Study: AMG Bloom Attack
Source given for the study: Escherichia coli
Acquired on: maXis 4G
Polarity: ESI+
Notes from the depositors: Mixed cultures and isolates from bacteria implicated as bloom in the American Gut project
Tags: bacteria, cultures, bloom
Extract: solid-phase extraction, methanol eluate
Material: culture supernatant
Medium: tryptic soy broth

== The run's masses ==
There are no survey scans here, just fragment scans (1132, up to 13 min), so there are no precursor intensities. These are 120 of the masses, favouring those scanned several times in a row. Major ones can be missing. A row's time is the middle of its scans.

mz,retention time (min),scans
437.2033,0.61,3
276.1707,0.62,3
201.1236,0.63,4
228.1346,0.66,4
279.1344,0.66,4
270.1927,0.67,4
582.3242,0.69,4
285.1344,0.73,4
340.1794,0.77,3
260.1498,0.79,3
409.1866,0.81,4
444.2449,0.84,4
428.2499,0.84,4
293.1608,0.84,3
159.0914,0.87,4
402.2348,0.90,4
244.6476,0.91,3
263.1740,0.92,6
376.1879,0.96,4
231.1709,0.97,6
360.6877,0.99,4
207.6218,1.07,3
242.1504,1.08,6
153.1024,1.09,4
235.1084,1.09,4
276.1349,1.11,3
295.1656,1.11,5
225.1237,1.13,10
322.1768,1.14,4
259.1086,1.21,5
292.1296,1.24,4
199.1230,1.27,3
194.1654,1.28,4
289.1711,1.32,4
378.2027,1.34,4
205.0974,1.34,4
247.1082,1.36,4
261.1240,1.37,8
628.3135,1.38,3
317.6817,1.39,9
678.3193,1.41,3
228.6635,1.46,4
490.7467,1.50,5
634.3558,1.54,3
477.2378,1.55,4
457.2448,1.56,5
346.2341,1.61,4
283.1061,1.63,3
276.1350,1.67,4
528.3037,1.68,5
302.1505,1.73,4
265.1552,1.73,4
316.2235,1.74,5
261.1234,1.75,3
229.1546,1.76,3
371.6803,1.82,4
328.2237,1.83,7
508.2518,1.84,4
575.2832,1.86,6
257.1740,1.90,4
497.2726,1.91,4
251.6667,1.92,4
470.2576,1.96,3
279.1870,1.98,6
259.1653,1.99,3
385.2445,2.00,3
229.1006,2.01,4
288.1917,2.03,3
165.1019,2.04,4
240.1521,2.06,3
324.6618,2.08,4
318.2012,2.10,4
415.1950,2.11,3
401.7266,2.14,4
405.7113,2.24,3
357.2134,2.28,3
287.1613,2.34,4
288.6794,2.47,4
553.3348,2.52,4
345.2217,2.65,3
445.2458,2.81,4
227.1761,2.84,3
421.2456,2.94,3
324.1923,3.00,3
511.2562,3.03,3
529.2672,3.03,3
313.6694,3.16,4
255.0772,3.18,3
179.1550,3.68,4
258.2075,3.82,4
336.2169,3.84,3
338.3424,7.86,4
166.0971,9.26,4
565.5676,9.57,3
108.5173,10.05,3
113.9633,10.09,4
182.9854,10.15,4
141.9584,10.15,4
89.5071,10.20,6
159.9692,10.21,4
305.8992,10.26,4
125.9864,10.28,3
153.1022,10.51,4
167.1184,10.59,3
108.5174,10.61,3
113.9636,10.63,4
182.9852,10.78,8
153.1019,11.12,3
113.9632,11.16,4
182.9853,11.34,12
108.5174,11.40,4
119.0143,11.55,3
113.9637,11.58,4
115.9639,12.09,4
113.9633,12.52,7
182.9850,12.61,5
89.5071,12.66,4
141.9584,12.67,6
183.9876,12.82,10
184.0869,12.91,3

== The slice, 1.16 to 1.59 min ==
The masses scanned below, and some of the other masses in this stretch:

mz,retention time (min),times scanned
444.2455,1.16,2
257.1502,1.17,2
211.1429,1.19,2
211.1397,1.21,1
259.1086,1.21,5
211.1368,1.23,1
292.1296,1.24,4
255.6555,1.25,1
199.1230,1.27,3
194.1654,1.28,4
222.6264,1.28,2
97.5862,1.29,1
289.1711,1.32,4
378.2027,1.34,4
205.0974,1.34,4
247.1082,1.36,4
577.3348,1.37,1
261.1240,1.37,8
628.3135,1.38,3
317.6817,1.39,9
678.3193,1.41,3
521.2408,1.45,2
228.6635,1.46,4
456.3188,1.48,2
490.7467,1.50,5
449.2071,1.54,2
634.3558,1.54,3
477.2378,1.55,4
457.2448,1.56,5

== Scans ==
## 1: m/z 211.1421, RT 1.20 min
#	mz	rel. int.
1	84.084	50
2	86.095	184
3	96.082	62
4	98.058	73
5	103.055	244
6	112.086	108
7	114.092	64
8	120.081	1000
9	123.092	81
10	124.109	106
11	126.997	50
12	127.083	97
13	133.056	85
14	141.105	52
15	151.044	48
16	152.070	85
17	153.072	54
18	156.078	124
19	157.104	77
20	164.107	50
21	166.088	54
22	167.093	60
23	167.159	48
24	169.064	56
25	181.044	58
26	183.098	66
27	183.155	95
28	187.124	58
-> Fragments with one fitting formula: 120.081 C8H10N+, 86.095 C5H12N+. Formula: undetermined. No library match.

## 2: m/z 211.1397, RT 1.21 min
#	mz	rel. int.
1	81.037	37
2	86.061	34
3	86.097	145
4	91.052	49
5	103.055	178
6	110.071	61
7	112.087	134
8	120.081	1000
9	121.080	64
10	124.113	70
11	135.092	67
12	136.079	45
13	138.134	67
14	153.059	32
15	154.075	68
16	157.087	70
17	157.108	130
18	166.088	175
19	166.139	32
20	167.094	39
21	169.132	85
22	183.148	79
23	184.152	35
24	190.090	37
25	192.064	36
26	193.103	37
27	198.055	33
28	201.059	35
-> Losses from the precursor: 3 H2O to 157.108. Formula: undetermined. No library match.

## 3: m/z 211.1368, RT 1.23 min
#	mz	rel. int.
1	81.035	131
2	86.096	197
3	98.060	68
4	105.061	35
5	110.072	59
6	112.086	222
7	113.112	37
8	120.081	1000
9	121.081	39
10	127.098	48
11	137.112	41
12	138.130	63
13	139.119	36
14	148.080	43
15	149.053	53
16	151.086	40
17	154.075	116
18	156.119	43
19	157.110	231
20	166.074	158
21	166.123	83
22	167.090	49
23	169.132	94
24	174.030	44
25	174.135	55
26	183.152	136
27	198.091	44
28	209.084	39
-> Formula: undetermined. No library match.

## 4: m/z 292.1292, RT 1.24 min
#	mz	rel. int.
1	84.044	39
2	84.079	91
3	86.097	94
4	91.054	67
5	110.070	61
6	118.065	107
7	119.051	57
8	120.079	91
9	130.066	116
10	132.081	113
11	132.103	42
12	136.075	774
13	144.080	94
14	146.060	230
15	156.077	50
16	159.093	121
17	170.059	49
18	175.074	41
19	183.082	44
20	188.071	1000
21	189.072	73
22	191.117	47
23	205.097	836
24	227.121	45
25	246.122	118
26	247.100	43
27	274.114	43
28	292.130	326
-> Likely NC(CO)C(=O)NC(Cc1c[nH]c2ccccc12)C(=O)O or a close isomer (C14H17N3O4, [M+H]+). Class: Carboxylic acids and derivatives.
Fragment ions:
  84.079 C5H10N+
  86.097 C5H12N+
  91.054 C7H7+
  110.070 C5H8N3+ (C9H10O4 lost)
  118.065 C8H8N+ (C6H10N2O4 lost)
  120.079 C8H10N+ (C6H8N2O4 lost)
  130.066 C9H8N+ (C5H10N2O4 lost)
  132.081 C9H10N+ (C5H8N2O4 lost)
  132.103 C6H14NO2+ (C8H4N2O2 lost)
  136.075 C8H10NO+ (C6H8N2O3 lost)
  144.080 C10H10N+ (C4H8N2O4 lost)
  146.060 C9H8NO+ (C5H10N2O3 lost)
  156.077 C6H10N3O2+ (C8H8O2 lost)
  159.093 C10H11N2+ (C4H7NO4 lost)
  170.059 C11H8NO+ (C3H10N2O3 lost)
  183.082 C13H11O+ (CH7N3O3 lost)
  188.071 C11H10NO2+ (C3H8N2O2 lost)
  191.117 C11H15N2O+ (C3H3NO3 lost)
  205.097 C11H13N2O2+ (C3H5NO2 lost)
  246.122 C13H16N3O2+ (CH2O2 lost)
  292.130 C14H18N3O4+ (precursor)

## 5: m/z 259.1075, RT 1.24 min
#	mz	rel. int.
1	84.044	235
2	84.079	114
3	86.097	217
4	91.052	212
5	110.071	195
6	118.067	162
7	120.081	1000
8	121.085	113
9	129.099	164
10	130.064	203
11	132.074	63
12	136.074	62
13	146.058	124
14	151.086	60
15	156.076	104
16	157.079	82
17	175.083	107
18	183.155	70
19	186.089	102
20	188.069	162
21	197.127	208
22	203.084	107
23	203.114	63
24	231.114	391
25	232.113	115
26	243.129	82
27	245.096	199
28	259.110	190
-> Best ion formula, uncertain: C14H15N2O3+.
Fragment ions:
  84.044 C4H6NO+ (C10H9NO2 lost)
  84.079 C5H10N+ (C9H5NO3 lost)
  118.067 C8H8N+ (C6H7NO3 lost)
  120.081 C8H10N+ (C6H5NO3 lost)
  130.064 C9H8N+ (C5H7NO3 lost)
  136.074 C8H10NO+ (C6H5NO2 lost)
  151.086 C8H11N2O+ (C6H4O2 lost)
  186.089 C12H12NO+ (C2H3NO2 lost)
  188.069 C11H10NO2+ (C3H5NO lost)
  231.114 C13H15N2O2+ (CO lost)
  259.110 C14H15N2O3+ (precursor)

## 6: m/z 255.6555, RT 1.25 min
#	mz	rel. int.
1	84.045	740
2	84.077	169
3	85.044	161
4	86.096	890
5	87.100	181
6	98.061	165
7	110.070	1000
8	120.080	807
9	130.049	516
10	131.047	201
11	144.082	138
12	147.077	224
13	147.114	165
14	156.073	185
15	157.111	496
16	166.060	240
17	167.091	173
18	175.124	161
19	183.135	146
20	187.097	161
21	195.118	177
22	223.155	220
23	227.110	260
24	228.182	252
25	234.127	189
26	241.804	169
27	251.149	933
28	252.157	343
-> Formula: undetermined. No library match.

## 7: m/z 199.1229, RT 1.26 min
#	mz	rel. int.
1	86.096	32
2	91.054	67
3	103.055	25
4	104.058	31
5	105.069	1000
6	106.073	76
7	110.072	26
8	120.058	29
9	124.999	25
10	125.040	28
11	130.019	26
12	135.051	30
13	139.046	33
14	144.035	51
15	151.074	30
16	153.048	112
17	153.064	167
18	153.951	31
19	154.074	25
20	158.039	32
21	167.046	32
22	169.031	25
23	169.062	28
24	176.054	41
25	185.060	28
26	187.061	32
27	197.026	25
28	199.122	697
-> Ion C13H15N2+, likely [M+H]+ of C13H14N2; structure open. This scan alone may not settle the call.
Fragment ions:
  91.054 C7H7+ (C6H8N2 lost)
  105.069 C8H9+ (C5H6N2 lost)
  199.122 C13H15N2+ (precursor)
Ranked candidates:
  1-[(3-methylphenyl)methyl]pyridin-4-imine, Cc1cccc(Cn2ccc(=N)cc2)c1 as [M+H]+, p=0.13
  1-[(3-methylphenyl)methyl]pyridin-1-ium-2-amine, Cc1cccc(C[n+]2ccccc2N)c1 as [M]+, p=0.08
  N-(2-ethylphenyl)-1-(1H-pyrrol-2-yl)methanimine, CCc1ccccc1N=Cc1ccc[nH]1 as [M+H]+, p=0.07
  not listed, p=0.72

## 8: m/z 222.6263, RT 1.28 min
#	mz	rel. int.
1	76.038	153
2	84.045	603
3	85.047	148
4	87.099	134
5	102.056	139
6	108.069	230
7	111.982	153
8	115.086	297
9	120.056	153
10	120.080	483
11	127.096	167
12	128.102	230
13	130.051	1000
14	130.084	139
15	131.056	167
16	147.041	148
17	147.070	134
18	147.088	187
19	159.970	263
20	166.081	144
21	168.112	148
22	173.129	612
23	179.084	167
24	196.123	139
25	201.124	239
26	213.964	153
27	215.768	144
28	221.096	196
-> Formula: undetermined. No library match.

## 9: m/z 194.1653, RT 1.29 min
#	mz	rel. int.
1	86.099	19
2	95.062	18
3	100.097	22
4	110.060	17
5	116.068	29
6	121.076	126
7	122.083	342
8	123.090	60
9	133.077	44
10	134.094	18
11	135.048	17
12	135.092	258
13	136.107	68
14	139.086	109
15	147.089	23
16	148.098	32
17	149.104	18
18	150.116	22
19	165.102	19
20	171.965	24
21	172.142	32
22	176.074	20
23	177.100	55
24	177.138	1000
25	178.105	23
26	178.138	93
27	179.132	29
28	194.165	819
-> Ion C11H20N3+, likely [M+H]+ of C11H19N3; structure open. This scan alone may not settle the call.
Fragment ions:
  121.076 C7H9N2+ (C4H11N lost)
  135.092 C8H11N2+ (C3H9N lost)
  177.138 C11H17N2+ (NH3 lost)
  194.165 C11H20N3+ (precursor)

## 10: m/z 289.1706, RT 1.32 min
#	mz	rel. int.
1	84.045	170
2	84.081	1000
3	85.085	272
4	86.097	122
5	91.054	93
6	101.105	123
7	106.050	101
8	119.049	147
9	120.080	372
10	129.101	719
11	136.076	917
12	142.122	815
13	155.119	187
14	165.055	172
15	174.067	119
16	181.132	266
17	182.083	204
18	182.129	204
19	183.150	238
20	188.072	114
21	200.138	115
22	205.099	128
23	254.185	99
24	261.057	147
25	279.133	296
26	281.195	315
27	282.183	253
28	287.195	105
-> Fragments with one fitting formula: 86.097 C5H12N+, 84.081 C5H10N+, 84.045 C4H6NO+. Formula: undetermined. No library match.

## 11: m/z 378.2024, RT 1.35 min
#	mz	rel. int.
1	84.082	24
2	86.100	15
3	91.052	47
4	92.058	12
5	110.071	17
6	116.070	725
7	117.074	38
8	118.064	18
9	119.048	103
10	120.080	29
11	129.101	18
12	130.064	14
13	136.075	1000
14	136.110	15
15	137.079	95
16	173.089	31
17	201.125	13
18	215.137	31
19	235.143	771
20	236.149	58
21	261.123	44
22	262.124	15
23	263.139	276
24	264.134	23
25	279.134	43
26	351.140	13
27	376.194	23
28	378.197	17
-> Ion C19H28N3O5+, likely [M+H]+ of C19H27N3O5; structure open. Class: Carboxylic acids and derivatives.
Fragment ions:
  116.070 C5H10NO2+
  136.075 C8H10NO+
  235.143 C13H19N2O2+ (C6H9NO3 lost)
  261.123 C14H17N2O3+ (C5H11NO2 lost)
  263.139 C14H19N2O3+ (C5H9NO2 lost)
  279.134 C14H19N2O4+ (C5H9NO lost)
Ranked candidates for C19H27N3O5 [M+H]+:
  Val-Tyr-Pro, CC(C)C(N)C(=O)NC(Cc1ccc(O)cc1)C(=O)N1CCCC1C(=O)O, p=0.27
  Tyr-Val-Pro, CC(C)C(NC(=O)C(N)Cc1ccc(O)cc1)C(=O)N1CCCC1C(=O)O, p=0.20
  not listed, p=0.53

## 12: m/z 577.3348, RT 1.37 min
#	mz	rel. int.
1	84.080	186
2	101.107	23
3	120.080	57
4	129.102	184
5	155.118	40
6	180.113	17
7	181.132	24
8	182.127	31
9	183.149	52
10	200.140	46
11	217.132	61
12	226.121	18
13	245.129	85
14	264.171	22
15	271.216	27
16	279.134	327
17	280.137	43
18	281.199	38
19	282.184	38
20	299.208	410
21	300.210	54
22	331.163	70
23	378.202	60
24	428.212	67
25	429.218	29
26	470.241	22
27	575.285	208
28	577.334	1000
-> Ion C28H45N6O7+, likely [M+H]+ of C28H44N6O7; structure open.
Fragment ions:
  84.080 C5H10N+
  101.107 C5H13N2+
  120.080 C8H10N+
  129.102 C6H13N2O+
  155.118 C8H15N2O+
  180.113 C9H14N3O+
  183.149 C10H19N2O+
  200.140 C9H18N3O2+
  217.132 C13H17N2O+
  245.129 C14H17N2O2+
  264.171 C14H22N3O2+
  271.216 C18H27N2+
  282.184 C19H24NO+
  299.208 C14H27N4O3+
  428.212 C18H30N5O7+ (C10H15N lost)
  577.334 C28H45N6O7+ (precursor)

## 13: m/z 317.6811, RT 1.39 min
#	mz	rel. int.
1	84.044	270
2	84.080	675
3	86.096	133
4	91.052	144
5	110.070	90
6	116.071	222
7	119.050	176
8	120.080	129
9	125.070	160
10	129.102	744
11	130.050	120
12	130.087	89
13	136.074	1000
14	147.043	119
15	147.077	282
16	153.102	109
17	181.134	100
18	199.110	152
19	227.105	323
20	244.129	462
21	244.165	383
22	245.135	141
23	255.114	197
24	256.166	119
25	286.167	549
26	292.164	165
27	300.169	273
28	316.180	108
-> Fragments with one fitting formula: 116.071 C5H10NO2+, 86.096 C5H12N+, 84.080 C5H10N+. Formula: undetermined. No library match.

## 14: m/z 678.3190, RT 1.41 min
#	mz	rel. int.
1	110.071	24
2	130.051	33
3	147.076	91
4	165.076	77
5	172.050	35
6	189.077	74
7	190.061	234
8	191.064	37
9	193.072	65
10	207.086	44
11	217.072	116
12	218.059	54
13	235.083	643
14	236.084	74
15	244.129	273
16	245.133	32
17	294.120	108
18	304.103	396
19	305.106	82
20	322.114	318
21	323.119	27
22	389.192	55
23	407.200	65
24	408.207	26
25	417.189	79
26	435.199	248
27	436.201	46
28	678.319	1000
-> Best ion formula, uncertain: C29H44N9O10+.
Fragment ions:
  130.051 C5H8NO3+
  147.076 C5H11N2O3+
  172.050 C9H6N3O+
  190.061 C9H8N3O2+
  218.059 C15H8NO+
  678.319 C29H44N9O10+ (precursor)

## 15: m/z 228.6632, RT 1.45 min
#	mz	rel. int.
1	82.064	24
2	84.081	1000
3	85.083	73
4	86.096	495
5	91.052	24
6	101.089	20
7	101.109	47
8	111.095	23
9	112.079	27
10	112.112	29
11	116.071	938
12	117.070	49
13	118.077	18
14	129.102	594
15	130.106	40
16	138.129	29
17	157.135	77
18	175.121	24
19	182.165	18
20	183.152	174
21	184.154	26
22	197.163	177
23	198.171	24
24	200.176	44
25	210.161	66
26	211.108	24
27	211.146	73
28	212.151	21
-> Formula: undetermined. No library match.

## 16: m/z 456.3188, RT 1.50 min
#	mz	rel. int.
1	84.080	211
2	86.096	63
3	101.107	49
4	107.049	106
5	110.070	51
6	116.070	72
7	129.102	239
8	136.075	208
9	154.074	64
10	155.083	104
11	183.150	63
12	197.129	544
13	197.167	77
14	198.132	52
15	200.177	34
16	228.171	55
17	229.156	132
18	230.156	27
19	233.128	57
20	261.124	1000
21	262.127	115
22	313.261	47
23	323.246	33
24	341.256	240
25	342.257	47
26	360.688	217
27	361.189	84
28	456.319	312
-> Ion C22H42N5O5+, likely [M+H]+ of C22H41N5O5; structure open.
Fragment ions:
  84.080 C5H10N+
  86.096 C5H12N+
  101.107 C5H13N2+
  107.049 C7H7O+
  110.070 C5H8N3+
  116.070 C5H10NO2+
  129.102 C6H13N2O+
  136.075 C8H10NO+
  155.083 C7H11N2O2+
  183.150 C10H19N2O+
  197.129 C10H17N2O2+
  228.171 C11H22N3O2+
  229.156 C11H21N2O3+
  233.128 C13H17N2O2+
  341.256 C17H33N4O3+ (C5H9NO2 lost)
  456.319 C22H42N5O5+ (precursor)

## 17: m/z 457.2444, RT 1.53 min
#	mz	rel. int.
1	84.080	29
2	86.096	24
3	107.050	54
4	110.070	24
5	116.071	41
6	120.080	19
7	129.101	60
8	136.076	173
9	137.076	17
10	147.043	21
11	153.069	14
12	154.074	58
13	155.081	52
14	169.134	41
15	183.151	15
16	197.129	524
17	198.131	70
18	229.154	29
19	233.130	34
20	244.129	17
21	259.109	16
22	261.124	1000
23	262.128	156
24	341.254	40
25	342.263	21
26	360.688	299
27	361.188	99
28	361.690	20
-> [M+H]+ of C24H32N4O5; a weak lead is Mabetailiamide, CC(C)C1NC(=O)C2CCCN2C(=O)C(Cc2ccc(O)cc2)NC(=O)C2CCCN2C1=O or something close to it.
Fragment ions:
  107.050 C7H7O+
  116.071 C5H10NO2+
  129.101 C6H13N2O+
  136.076 C8H10NO+
  155.081 C7H11N2O2+
  169.134 C9H17N2O+
  197.129 C10H17N2O2+
  261.124 C14H17N2O3+ (C10H16N2O2 lost)

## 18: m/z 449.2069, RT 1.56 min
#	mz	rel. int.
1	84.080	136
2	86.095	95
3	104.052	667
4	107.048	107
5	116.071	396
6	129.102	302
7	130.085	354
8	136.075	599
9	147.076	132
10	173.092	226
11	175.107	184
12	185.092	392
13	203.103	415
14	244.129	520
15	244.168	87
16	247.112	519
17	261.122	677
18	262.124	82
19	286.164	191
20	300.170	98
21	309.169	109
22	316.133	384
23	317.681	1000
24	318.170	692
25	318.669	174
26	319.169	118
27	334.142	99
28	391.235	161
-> Best ion formula, uncertain: C18H33N4O7S+. This scan alone may not settle the call.
Fragment ions:
  84.080 C5H10N+
  86.095 C5H12N+
  104.052 C4H10NS+
  107.048 C7H7O+
  116.071 C5H10NO2+
  129.102 C6H13N2O+
  130.085 C6H12NO2+
  136.075 C8H10NO+
  147.076 C5H11N2O3+
  173.092 C7H13N2O3+
  175.107 C7H15N2O3+
  185.092 C8H13N2O3+
  203.103 C8H15N2O4+
  244.129 C10H18N3O4+
  286.164 C14H24NO5+ (C4H9N3O2S lost)
  300.170 C17H22N3O2+
  316.133 C13H22N3O4S+ (C5H11NO3 lost)
  318.170 C15H28NO4S+ (C3H5N3O3 lost)
  319.169 C14H27N2O4S+ (C4H6N2O3 lost)
Ranked candidates for C18H32N4O7S [M+H]+:
  CSCCC(NC(=O)C(NC(=O)C(N)C(C)O)C(C)O)C(=O)N1CCCC1C(=O)O, p=0.24
  not listed, p=0.76

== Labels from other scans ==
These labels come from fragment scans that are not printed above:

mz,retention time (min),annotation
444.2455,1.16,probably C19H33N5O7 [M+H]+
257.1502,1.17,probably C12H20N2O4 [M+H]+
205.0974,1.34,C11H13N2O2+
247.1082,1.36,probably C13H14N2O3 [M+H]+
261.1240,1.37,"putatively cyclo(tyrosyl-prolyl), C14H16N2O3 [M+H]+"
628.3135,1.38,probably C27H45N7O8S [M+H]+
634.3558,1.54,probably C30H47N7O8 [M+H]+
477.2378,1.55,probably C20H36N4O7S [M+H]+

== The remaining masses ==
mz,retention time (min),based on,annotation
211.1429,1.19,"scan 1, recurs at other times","not assigned (perhaps background, or a peak's tail)"
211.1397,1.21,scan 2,not assigned
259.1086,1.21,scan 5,tentatively C14H15N2O3+
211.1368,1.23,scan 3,not assigned
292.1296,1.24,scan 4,"likely NC(CO)C(=O)NC(Cc1c[nH]c2ccccc12)C(=O)O or an isomer, C14H17N3O4 [M+H]+"
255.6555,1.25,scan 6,not assigned
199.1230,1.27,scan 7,probably C13H14N2 [M+H]+
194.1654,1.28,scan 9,probably C11H19N3 [M+H]+
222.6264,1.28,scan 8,not assigned
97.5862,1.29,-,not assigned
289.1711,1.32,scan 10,not assigned
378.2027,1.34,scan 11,probably C19H27N3O5 [M+H]+
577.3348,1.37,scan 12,probably C28H44N6O7 [M+H]+
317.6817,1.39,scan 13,not assigned
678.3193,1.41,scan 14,tentatively C29H44N9O10+
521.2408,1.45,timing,probably [2M+H]+ of the molecule that gives 261.1240 (putatively cyclo(tyrosyl-prolyl))
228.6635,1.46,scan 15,not assigned
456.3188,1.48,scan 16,probably C22H41N5O5 [M+H]+
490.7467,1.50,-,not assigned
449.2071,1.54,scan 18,tentatively C18H33N4O7S+
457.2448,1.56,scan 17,"tentatively Mabetailiamide or an isomer, C24H32N4O5 [M+H]+"

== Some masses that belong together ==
- At 1.37 min, 2 masses probably come from one molecule, putatively cyclo(tyrosyl-prolyl) (C14H16N2O3): 261.1240 [M+H]+ and 521.2408 [2M+H]+.